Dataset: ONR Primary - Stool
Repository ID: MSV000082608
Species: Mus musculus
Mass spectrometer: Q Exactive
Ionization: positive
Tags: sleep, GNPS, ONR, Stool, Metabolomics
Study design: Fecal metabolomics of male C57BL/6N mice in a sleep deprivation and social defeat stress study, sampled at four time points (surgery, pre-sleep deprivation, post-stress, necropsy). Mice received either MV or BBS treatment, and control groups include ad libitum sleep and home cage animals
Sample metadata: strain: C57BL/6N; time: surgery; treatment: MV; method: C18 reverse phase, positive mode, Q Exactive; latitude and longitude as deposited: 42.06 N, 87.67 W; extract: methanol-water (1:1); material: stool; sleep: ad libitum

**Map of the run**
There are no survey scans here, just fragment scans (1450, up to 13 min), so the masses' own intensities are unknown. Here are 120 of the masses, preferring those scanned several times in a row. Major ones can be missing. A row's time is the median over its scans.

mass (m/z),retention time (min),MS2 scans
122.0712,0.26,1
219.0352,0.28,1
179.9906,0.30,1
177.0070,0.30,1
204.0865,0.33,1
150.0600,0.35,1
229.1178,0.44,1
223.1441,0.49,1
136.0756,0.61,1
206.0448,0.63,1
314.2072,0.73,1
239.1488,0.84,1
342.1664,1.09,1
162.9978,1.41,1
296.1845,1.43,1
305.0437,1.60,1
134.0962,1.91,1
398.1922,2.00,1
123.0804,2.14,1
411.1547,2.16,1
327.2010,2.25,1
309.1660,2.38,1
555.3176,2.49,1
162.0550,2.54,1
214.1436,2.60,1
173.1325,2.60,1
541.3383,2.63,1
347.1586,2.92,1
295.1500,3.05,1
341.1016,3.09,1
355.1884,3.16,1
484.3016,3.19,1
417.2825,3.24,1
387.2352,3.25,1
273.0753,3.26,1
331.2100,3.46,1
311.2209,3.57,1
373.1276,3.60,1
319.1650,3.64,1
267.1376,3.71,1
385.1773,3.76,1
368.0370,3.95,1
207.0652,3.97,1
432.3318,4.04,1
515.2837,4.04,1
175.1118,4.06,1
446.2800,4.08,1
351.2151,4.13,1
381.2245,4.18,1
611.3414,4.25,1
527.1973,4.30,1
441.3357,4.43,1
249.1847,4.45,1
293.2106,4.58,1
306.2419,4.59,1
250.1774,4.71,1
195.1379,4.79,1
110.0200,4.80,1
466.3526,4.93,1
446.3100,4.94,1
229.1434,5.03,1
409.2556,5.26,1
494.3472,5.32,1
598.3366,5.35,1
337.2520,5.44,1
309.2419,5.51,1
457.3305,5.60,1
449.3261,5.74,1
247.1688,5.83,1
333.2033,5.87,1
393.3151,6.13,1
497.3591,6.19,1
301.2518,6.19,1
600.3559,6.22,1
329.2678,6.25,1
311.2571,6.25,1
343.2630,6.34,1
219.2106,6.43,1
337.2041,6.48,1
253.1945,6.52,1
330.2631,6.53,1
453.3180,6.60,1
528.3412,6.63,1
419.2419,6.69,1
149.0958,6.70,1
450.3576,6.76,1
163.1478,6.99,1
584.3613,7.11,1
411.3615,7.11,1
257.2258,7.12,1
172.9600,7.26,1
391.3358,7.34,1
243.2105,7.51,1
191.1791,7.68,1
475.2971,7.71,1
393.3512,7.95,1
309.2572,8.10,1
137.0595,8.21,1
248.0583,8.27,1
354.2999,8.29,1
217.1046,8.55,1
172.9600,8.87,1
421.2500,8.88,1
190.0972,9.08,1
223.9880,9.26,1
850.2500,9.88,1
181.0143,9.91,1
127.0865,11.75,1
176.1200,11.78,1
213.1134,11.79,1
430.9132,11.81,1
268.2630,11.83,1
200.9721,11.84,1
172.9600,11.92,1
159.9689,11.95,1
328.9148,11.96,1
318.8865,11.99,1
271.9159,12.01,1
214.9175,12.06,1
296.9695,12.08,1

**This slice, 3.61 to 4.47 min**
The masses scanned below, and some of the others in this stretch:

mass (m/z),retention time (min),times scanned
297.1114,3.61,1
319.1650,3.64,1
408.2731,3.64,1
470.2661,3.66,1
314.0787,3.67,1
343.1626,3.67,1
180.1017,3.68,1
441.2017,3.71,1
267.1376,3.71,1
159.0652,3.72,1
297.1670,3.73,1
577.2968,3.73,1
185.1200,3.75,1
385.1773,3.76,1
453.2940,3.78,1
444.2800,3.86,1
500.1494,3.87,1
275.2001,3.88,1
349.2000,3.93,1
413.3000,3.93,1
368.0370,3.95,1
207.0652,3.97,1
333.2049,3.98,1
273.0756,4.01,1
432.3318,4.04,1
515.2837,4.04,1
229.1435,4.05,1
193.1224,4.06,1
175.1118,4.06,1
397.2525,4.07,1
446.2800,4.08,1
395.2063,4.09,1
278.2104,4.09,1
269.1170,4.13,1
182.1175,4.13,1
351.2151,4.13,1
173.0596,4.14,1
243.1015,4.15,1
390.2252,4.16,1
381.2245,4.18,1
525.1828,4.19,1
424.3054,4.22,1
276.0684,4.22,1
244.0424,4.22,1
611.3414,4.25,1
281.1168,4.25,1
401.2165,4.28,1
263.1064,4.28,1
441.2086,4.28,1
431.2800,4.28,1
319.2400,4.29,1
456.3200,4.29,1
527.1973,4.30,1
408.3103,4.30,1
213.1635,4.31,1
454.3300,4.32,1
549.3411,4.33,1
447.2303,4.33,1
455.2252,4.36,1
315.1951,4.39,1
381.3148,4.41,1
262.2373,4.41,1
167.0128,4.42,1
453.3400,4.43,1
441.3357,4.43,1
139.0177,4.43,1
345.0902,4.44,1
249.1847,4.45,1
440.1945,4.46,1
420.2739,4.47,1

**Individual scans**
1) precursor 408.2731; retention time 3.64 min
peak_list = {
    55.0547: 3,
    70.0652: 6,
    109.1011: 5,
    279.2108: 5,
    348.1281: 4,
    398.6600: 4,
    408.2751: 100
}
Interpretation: Ion formula probably C23H38NO5+. A better scan would help confirm this.
Peak assignments:
- m/z 55.0547 C4H7+
- m/z 70.0652 C4H8N+
- m/z 109.1011 C8H13+
- m/z 279.2108 C21H27+
- m/z 408.2751 C23H38NO5+ (precursor)
Chance of each structure:
- Mevastatin, CCC(C)C(=O)OC1CCC=C2C=CC(C)C(CCC3CC(O)CC(=O)O3)C21 as [M+NH4]+, p=0.19
- CC1(C)CCC(=O)CCCCCCCCCOC(=O)C2CCCCN2C(=O)C1=O as [M+H]+, p=0.03
- not listed, p=0.78

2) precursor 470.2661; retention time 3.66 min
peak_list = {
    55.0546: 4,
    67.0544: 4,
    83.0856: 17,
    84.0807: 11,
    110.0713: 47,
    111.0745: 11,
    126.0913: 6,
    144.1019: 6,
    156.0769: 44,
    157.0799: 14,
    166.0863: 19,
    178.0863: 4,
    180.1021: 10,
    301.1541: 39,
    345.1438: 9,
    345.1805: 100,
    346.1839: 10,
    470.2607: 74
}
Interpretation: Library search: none. Formula: undetermined. Fragments with one fitting formula: 144.1019 C7H14NO2+, 126.0913 C7H12NO+, 110.0713 C5H8N3+, 84.0807 C5H10N+, 83.0856 C6H11+.

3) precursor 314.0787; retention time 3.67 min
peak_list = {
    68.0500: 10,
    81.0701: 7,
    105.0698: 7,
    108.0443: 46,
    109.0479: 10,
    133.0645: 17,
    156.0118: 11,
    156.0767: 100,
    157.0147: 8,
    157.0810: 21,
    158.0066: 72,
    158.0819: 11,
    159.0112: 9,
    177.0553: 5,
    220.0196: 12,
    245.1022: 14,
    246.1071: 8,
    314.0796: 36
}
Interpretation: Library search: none. Formula: undetermined. Fragments with one fitting formula: 156.0767 C6H10N3O2+, 108.0443 C6H6NO+, 105.0698 C8H9+, 81.0701 C6H9+, 68.0500 C4H6N+.

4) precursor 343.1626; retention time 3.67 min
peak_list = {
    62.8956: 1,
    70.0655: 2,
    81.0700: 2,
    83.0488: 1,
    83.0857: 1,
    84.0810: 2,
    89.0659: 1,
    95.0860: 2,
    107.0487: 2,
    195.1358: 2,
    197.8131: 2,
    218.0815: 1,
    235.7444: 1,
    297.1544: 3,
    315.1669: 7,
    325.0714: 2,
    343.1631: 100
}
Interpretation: Ion formula probably C17H24N2NaO4+.
Peak assignments:
- m/z 70.0655 C4H8N+
- m/z 81.0700 C6H9+
- m/z 83.0488 C5H7O+
- m/z 83.0857 C6H11+
- m/z 84.0810 C5H10N+
- m/z 95.0860 C7H11+
- m/z 107.0487 C7H7O+
- m/z 195.1358 C10H20NaO2+
- m/z 218.0815 C12H12NO3+
- m/z 315.1669 C16H24N2NaO3+ loss of CO
- m/z 343.1631 C17H24N2NaO4+ (precursor)

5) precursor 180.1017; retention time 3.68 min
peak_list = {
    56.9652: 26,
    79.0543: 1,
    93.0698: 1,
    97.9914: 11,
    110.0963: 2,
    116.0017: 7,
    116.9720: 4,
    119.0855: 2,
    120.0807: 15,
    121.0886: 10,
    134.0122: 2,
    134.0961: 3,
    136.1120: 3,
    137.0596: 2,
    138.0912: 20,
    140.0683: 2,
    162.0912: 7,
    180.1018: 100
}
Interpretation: Ion formula C10H14NO2+; adduct and structure open.
Peak assignments:
- m/z 110.0963 C7H12N+ loss of C3H2O2
- m/z 119.0855 C9H11+ loss of CH3NO2
- m/z 120.0807 C8H10N+ loss of C2H4O2
- m/z 121.0886 C8H11N+•
- m/z 134.0961 C9H12N+ loss of CH2O2
- m/z 136.1120 C9H14N+ loss of CO2
- m/z 137.0596 C8H9O2+ loss of C2H5N
- m/z 138.0912 C8H12NO+ loss of C2H2O
- m/z 162.0912 C10H12NO+ loss of H2O
- m/z 180.1018 C10H14NO2+ (precursor)

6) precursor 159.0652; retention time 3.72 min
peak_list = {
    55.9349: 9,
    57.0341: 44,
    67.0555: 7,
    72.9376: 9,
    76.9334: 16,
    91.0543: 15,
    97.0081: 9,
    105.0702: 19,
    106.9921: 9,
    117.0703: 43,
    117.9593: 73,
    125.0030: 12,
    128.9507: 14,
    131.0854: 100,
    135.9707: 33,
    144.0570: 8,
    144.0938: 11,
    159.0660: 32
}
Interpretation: Ion formula probably C7H11O4+. A better scan would help confirm this.

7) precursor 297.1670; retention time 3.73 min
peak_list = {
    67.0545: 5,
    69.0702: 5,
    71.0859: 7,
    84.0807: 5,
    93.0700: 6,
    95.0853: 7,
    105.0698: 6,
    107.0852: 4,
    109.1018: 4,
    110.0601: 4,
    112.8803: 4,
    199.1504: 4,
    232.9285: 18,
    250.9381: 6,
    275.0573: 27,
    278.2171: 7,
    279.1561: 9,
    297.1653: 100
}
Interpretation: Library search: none. Formula: undetermined. Neutral losses: H2O to 279.1561. Fragments with one fitting formula: 110.0601 C6H8NO+, 109.1018 C8H13+, 107.0852 C8H11+, 105.0698 C8H9+, 95.0853 C7H11+, 93.0700 C7H9+, 84.0807 C5H10N+, 71.0859 C5H11+, 69.0702 C5H9+, 67.0545 C5H7+.

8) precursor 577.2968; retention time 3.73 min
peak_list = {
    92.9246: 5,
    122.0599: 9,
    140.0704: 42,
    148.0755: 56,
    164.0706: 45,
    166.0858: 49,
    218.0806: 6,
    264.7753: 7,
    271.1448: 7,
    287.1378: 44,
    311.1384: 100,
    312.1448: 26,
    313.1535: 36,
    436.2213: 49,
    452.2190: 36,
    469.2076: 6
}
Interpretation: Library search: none. Formula: undetermined. Fragments with one fitting formula: 140.0704 C7H10NO2+, 122.0599 C7H8NO+.

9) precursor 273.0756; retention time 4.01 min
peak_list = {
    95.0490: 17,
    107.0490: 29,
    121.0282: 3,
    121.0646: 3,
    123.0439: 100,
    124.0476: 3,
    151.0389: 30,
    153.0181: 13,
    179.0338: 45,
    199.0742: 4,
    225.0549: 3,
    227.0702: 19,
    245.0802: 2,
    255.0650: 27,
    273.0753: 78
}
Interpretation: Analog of Dihydrodaidzein (O=C1c2ccc(O)cc2OCC1c1ccc(O)cc1); mass difference +15.9949, +O. Likely C15H12O5, observed as [M+H]+. Likely change: an extra oxygen (hydroxylated or oxidized form). The formula is firmer than the structure.
Peak assignments:
- m/z 95.0490 C6H7O+
- m/z 107.0490 C7H7O+
- m/z 121.0282 C7H5O2+
- m/z 121.0646 C8H9O+
- m/z 123.0439 C7H7O2+
- m/z 151.0389 C8H7O3+
- m/z 153.0181 C7H5O4+
- m/z 179.0338 C9H7O4+ loss of C6H6O
- m/z 199.0742 C13H11O2+ loss of C2H2O3
- m/z 227.0702 C14H11O3+ loss of CH2O2
- m/z 245.0802 C14H13O4+ loss of CO
- m/z 255.0650 C15H11O4+ loss of H2O
- m/z 273.0753 C15H13O5+ (precursor)

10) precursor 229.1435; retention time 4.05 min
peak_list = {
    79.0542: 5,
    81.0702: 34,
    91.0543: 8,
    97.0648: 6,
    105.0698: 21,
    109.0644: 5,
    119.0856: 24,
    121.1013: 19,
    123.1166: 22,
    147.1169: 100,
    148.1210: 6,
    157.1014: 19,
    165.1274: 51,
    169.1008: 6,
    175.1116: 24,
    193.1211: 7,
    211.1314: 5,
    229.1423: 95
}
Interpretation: Likely the lipid FA 12:2;O2 (C12H20O4, [M+H]+).
Peak assignments:
- m/z 79.0542 C6H7+
- m/z 81.0702 C6H9+
- m/z 91.0543 C7H7+
- m/z 97.0648 C6H9O+
- m/z 105.0698 C8H9+
- m/z 109.0644 C7H9O+
- m/z 119.0856 C9H11+
- m/z 121.1013 C9H13+
- m/z 123.1166 C9H15+
- m/z 147.1169 C11H15+
- m/z 157.1014 C12H13+
- m/z 165.1274 C11H17O+ loss of CH2O2 + H2O
- m/z 175.1116 C12H15O+ loss of 3 H2O
- m/z 229.1423 C12H21O4+ (precursor)

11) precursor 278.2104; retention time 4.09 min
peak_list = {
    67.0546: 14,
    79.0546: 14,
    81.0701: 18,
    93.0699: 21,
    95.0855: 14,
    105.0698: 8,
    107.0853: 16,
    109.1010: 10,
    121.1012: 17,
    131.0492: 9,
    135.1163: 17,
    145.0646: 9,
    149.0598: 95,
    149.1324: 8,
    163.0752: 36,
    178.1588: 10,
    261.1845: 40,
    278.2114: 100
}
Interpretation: C17H28NO2+; most likely C17H27NO2 as [M+H]+. No structure assigned.
Peak assignments:
- m/z 67.0546 C5H7+
- m/z 79.0546 C6H7+
- m/z 81.0701 C6H9+
- m/z 93.0699 C7H9+
- m/z 95.0855 C7H11+
- m/z 105.0698 C8H9+
- m/z 107.0853 C8H11+
- m/z 109.1010 C8H13+
- m/z 121.1012 C9H13+
- m/z 131.0492 C9H7O+
- m/z 135.1163 C10H15+
- m/z 145.0646 C10H9O+
- m/z 149.0598 C9H9O2+
- m/z 149.1324 C11H17+
- m/z 163.0752 C10H11O2+
- m/z 178.1588 C12H20N+
- m/z 261.1845 C17H25O2+ loss of NH3
- m/z 278.2114 C17H28NO2+ (precursor)
Chance of each structure for C17H27NO2 [M+H]+:
- CCCCCCCCC1NCCc2cc(O)c(O)cc21 (in silico), p=0.19
- not listed, p=0.81

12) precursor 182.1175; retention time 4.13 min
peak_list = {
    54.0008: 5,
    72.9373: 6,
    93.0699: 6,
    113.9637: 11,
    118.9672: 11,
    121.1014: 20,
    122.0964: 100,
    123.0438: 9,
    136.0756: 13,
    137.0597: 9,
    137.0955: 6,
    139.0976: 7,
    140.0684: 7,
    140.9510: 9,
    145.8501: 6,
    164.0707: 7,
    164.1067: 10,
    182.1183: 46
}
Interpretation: C10H16NO2+; most likely C10H15NO2 as [M+H]+. No structure assigned.
Peak assignments:
- m/z 93.0699 C7H9+ loss of C3H7NO2
- m/z 121.1014 C9H13+ loss of CH3NO2
- m/z 122.0964 C8H12N+ loss of C2H4O2
- m/z 123.0438 C7H7O2+ loss of C3H9N
- m/z 136.0756 C8H10NO+ loss of C2H6O
- m/z 137.0597 C8H9O2+ loss of C2H7N
- m/z 137.0955 C9H13O+ loss of CH3NO
- m/z 164.1067 C10H14NO+ loss of H2O
- m/z 182.1183 C10H16NO2+ (precursor)

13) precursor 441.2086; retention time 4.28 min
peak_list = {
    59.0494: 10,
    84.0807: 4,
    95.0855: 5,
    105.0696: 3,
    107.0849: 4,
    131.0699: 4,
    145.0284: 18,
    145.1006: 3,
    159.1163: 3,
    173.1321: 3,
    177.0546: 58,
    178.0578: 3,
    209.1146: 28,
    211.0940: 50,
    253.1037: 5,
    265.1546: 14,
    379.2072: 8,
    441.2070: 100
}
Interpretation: C20H34NaO9+; most likely C20H34O9 as [M+Na]+. No structure assigned.
Peak assignments:
- m/z 59.0494 C3H7O+
- m/z 95.0855 C7H11+
- m/z 105.0696 C8H9+
- m/z 107.0849 C8H11+
- m/z 131.0699 C6H11O3+
- m/z 145.0284 C9H5O2+
- m/z 145.1006 C11H13+
- m/z 159.1163 C12H15+
- m/z 173.1321 C13H17+
- m/z 177.0546 C10H9O3+
- m/z 209.1146 C10H18NaO3+
- m/z 211.0940 C9H16NaO4+
- m/z 253.1037 C11H18NaO5+
- m/z 379.2072 C19H32NaO6+ loss of CH2O3
- m/z 441.2070 C20H34NaO9+ (precursor)

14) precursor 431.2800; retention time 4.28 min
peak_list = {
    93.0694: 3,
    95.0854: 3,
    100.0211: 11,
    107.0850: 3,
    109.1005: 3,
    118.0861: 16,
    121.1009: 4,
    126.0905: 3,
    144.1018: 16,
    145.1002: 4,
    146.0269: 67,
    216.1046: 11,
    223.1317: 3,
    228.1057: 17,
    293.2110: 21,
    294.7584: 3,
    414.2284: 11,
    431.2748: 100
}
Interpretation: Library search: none. Formula: undetermined. Fragments with one fitting formula: 144.1018 C7H14NO2+, 121.1009 C9H13+, 118.0861 C5H12NO2+.

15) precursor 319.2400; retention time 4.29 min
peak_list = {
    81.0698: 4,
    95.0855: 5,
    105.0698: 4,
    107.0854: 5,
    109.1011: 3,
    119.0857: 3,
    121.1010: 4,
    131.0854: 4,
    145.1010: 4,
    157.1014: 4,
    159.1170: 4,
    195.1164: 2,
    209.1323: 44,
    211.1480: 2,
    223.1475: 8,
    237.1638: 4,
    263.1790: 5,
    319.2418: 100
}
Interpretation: Ion formula probably C24H31+.
Peak assignments:
- m/z 81.0698 C6H9+
- m/z 95.0855 C7H11+
- m/z 105.0698 C8H9+
- m/z 107.0854 C8H11+
- m/z 109.1011 C8H13+
- m/z 119.0857 C9H11+
- m/z 121.1010 C9H13+
- m/z 131.0854 C10H11+
- m/z 145.1010 C11H13+
- m/z 157.1014 C12H13+
- m/z 159.1170 C12H15+
- m/z 195.1164 C15H15+
- m/z 209.1323 C16H17+
- m/z 211.1480 C16H19+
- m/z 223.1475 C17H19+ loss of C7H12
- m/z 237.1638 C18H21+ loss of C6H10
- m/z 263.1790 C20H23+ loss of C4H8
- m/z 319.2418 C24H31+ (precursor)

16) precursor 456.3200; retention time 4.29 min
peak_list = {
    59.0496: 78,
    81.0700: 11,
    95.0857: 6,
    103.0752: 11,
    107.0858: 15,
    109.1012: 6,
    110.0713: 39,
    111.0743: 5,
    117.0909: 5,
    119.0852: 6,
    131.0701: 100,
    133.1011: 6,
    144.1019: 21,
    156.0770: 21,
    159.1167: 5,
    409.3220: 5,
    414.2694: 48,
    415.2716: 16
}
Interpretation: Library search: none. Formula: undetermined. Fragments with one fitting formula: 159.1167 C12H15+, 144.1019 C7H14NO2+, 133.1011 C10H13+, 131.0701 C6H11O3+, 119.0852 C9H11+, 117.0909 C6H13O2+, 110.0713 C5H8N3+, 109.1012 C8H13+, 107.0858 C8H11+, 103.0752 C5H11O2+, 95.0857 C7H11+, 81.0700 C6H9+, 59.0496 C3H7O+.

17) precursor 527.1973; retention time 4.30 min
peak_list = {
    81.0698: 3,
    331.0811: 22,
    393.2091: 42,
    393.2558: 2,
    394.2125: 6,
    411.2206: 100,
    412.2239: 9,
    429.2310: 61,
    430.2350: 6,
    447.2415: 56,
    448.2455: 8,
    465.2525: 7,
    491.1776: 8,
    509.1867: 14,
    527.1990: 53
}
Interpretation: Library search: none. Formula: undetermined. Neutral losses: H2O to 509.1867, SO3 to 447.2415.

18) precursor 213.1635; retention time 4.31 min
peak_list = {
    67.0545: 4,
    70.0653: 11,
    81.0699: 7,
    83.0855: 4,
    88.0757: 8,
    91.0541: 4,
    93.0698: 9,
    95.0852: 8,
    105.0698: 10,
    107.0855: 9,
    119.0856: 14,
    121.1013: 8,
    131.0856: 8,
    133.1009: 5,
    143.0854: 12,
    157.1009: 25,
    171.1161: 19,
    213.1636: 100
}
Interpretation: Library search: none. Formula: undetermined. Neutral losses: C3H6 to 171.1161, C4H8 to 157.1009. Fragments with one fitting formula: 171.1161 C13H15+, 157.1009 C12H13+, 143.0854 C11H11+, 133.1009 C10H13+, 131.0856 C10H11+, 121.1013 C9H13+, 119.0856 C9H11+, 107.0855 C8H11+, 105.0698 C8H9+, 95.0852 C7H11+, 93.0698 C7H9+, 91.0541 C7H7+, 83.0855 C6H11+, 81.0699 C6H9+, 67.0545 C5H7+.

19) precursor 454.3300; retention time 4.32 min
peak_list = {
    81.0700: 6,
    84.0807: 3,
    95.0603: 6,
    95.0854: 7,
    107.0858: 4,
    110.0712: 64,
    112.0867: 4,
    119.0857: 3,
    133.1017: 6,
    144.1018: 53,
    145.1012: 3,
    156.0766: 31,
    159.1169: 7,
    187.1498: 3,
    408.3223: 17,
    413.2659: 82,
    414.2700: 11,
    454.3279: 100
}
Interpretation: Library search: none. Formula: undetermined. Fragments with one fitting formula: 159.1169 C12H15+, 156.0766 C6H10N3O2+, 144.1018 C7H14NO2+, 133.1017 C10H13+, 110.0712 C5H8N3+, 95.0854 C7H11+, 95.0603 C5H7N2+, 81.0700 C6H9+.

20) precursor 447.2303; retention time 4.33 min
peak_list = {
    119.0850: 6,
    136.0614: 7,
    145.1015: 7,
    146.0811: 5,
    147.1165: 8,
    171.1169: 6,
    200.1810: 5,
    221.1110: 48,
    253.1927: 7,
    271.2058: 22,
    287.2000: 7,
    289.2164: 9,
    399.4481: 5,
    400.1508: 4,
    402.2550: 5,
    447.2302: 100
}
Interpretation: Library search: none. Formula: undetermined. Fragments with one fitting formula: 171.1169 C13H15+, 147.1165 C11H15+, 146.0811 C6H12NO3+, 145.1015 C11H13+, 119.0850 C9H11+.

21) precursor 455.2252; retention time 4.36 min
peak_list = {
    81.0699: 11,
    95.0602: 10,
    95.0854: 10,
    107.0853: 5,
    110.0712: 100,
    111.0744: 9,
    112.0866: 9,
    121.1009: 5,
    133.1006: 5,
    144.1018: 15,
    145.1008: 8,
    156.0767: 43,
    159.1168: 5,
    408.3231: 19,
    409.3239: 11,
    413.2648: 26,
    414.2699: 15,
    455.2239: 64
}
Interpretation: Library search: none. Formula: undetermined. Fragments with one fitting formula: 159.1168 C12H15+, 156.0767 C6H10N3O2+, 145.1008 C11H13+, 144.1018 C7H14NO2+, 133.1006 C10H13+, 121.1009 C9H13+, 112.0866 C5H10N3+, 110.0712 C5H8N3+, 95.0854 C7H11+, 95.0602 C5H7N2+, 81.0699 C6H9+.

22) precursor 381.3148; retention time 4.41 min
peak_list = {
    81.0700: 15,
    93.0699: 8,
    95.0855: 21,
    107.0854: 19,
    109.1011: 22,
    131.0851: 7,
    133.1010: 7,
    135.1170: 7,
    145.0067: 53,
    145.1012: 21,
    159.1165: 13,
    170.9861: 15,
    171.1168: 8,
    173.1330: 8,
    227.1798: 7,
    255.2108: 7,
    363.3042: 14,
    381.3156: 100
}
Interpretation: Ion formula C27H41O+; adduct and structure open. Class: Steroids and steroid derivatives.
Peak assignments:
- m/z 81.0700 C6H9+
- m/z 93.0699 C7H9+
- m/z 95.0855 C7H11+
- m/z 107.0854 C8H11+
- m/z 109.1011 C8H13+
- m/z 131.0851 C10H11+
- m/z 133.1010 C10H13+
- m/z 135.1170 C10H15+
- m/z 145.1012 C11H13+
- m/z 159.1165 C12H15+
- m/z 171.1168 C13H15+
- m/z 173.1330 C13H17+
- m/z 227.1798 C17H23+
- m/z 255.2108 C19H27+
- m/z 363.3042 C27H39+ loss of H2O
- m/z 381.3156 C27H41O+ (precursor)
Chance of each structure:
- CC(C=CC1CC1C)C1CCC2C3=CC=C4CC(O)CCC4(C)C3CCC21C as [M+H]+, p=0.05
- C=C(C)CC=CC(C)C1CCC2C3=CC=C4CC(O)CCC4(C)C3CCC21C as [M+H]+, p=0.05
- Secalciferol, C=C1CCC(O)CC1=CC=C1CCCC2(C)C1CCC2C(C)CCC(O)C(C)(C)O as [M+H-2H2O]+, p=0.04
- CC(CCC(O)C(C)(C)O)C1CCC2C3=CC=C4CC(O)CCC4(C)C3CCC21C as [M+H-2H2O]+, p=0.04
- not listed, p=0.82

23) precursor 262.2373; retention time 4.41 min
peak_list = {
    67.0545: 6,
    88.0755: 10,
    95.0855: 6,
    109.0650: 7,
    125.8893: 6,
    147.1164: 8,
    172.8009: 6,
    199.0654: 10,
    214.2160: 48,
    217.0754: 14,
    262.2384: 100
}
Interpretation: Ion formula probably C14H32NO3+.
Peak assignments:
- m/z 67.0545 C5H7+
- m/z 88.0755 C4H10NO+
- m/z 95.0855 C7H11+
- m/z 109.0650 C7H9O+
- m/z 214.2160 C13H28NO+ loss of CH4O2
- m/z 262.2384 C14H32NO3+ (precursor)
Chance of each structure for C14H32NO3 [M]+:
- CCCCCCCCCC[N+](CO)(CO)CCO (in silico), p=0.11
- CCCCCCCCCC[N+](O)(CCO)CCO (in silico), p=0.06
- not listed, p=0.83

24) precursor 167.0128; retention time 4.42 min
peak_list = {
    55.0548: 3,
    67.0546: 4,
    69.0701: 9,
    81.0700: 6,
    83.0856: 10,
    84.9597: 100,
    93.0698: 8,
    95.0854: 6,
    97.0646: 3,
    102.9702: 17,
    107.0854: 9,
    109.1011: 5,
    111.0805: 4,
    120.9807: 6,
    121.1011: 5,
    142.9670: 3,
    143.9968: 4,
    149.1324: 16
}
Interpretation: Reads as calcium adduct ion (CaC5H7N2O2+).

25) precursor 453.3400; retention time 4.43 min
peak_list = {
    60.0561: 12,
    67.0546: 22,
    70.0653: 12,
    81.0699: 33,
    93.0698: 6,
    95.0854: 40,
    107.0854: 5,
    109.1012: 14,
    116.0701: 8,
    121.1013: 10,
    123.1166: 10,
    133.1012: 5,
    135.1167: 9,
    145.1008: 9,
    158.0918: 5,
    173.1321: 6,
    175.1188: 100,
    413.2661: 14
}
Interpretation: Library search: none. Formula: undetermined. Fragments with one fitting formula: 173.1321 C13H17+, 145.1008 C11H13+, 135.1167 C10H15+, 123.1166 C9H15+, 121.1013 C9H13+, 116.0701 C5H10NO2+, 109.1012 C8H13+, 95.0854 C7H11+, 93.0698 C7H9+, 81.0699 C6H9+, 70.0653 C4H8N+, 67.0546 C5H7+.

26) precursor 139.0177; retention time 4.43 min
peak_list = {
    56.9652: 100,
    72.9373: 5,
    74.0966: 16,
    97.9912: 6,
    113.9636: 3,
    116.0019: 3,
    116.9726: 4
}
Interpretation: Likely inorganic or metal-containing ion.

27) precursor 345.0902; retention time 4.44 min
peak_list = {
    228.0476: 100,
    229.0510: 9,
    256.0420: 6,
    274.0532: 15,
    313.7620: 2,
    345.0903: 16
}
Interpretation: C17H17N2O4S+; most likely C17H16N2O4S as [M+H]+. No structure assigned. A better scan would help confirm this.
Peak assignments:
- m/z 228.0476 C13H10NOS+
- m/z 256.0420 C14H10NO2S+ loss of C3H7NO2
- m/z 274.0532 C14H12NO3S+ loss of C3H5NO
- m/z 345.0903 C17H17N2O4S+ (precursor)

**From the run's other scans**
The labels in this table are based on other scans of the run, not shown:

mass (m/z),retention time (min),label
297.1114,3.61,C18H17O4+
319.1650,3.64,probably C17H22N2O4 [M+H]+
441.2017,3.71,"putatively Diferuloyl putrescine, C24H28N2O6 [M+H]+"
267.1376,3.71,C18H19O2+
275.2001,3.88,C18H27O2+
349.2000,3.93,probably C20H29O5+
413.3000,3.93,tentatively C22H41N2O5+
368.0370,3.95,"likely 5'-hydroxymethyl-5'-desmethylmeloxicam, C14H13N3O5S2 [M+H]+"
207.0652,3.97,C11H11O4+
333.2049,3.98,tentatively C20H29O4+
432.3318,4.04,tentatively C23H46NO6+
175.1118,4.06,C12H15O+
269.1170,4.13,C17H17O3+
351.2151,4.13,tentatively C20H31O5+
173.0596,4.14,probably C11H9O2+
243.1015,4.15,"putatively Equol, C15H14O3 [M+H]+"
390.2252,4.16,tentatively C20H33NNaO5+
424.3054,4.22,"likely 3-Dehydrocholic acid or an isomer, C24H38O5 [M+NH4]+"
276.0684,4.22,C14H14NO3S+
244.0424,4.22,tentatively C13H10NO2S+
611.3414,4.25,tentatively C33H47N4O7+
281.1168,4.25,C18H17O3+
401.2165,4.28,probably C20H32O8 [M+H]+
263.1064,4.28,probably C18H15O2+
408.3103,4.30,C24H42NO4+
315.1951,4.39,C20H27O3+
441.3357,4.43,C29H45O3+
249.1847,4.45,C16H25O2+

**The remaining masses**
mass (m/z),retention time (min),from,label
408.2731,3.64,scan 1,tentatively C23H38NO5+
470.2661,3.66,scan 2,unknown
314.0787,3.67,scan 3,unknown
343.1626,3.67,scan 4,tentatively C17H24N2NaO4+
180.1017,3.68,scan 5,C10H14NO2+
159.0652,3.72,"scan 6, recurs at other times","tentatively C7H11O4+ (perhaps background, or a peak's tail)"
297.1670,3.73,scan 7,unknown
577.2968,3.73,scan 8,unknown
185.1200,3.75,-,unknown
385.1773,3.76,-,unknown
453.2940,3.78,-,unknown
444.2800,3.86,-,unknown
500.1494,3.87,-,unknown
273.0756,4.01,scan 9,probably C15H12O5 [M+H]+
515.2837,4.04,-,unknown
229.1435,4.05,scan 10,"likely FA 12:2;O2, C12H20O4 [M+H]+"
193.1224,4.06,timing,probably [M+H-2H2O]+ of the molecule that gives 229.1435 (likely FA 12:2;O2)
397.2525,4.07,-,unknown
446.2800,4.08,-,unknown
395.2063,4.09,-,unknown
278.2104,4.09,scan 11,probably C17H27NO2 [M+H]+
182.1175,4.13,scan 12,probably C10H15NO2 [M+H]+
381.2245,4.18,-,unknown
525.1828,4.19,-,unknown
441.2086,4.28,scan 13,probably C20H34O9 [M+Na]+
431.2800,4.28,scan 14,unknown
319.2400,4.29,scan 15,tentatively C24H31+
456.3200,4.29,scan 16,unknown
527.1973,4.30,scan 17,unknown
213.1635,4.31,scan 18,unknown
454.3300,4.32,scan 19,unknown
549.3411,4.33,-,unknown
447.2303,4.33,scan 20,unknown
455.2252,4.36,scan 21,unknown
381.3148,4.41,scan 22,C27H41O+
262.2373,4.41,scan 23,tentatively C14H32NO3+
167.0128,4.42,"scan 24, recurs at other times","probably a calcium adduct ion (perhaps background, or a peak's tail)"
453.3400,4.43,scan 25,unknown
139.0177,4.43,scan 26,probably an inorganic or metal-containing ion
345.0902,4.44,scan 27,probably C17H16N2O4S [M+H]+
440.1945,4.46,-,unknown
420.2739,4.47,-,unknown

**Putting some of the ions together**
- At 4.05 min, 2 masses probably come from one molecule, likely FA 12:2;O2 (C12H20O4): 229.1435 [M+H]+ and 193.1224 [M+H-2H2O]+.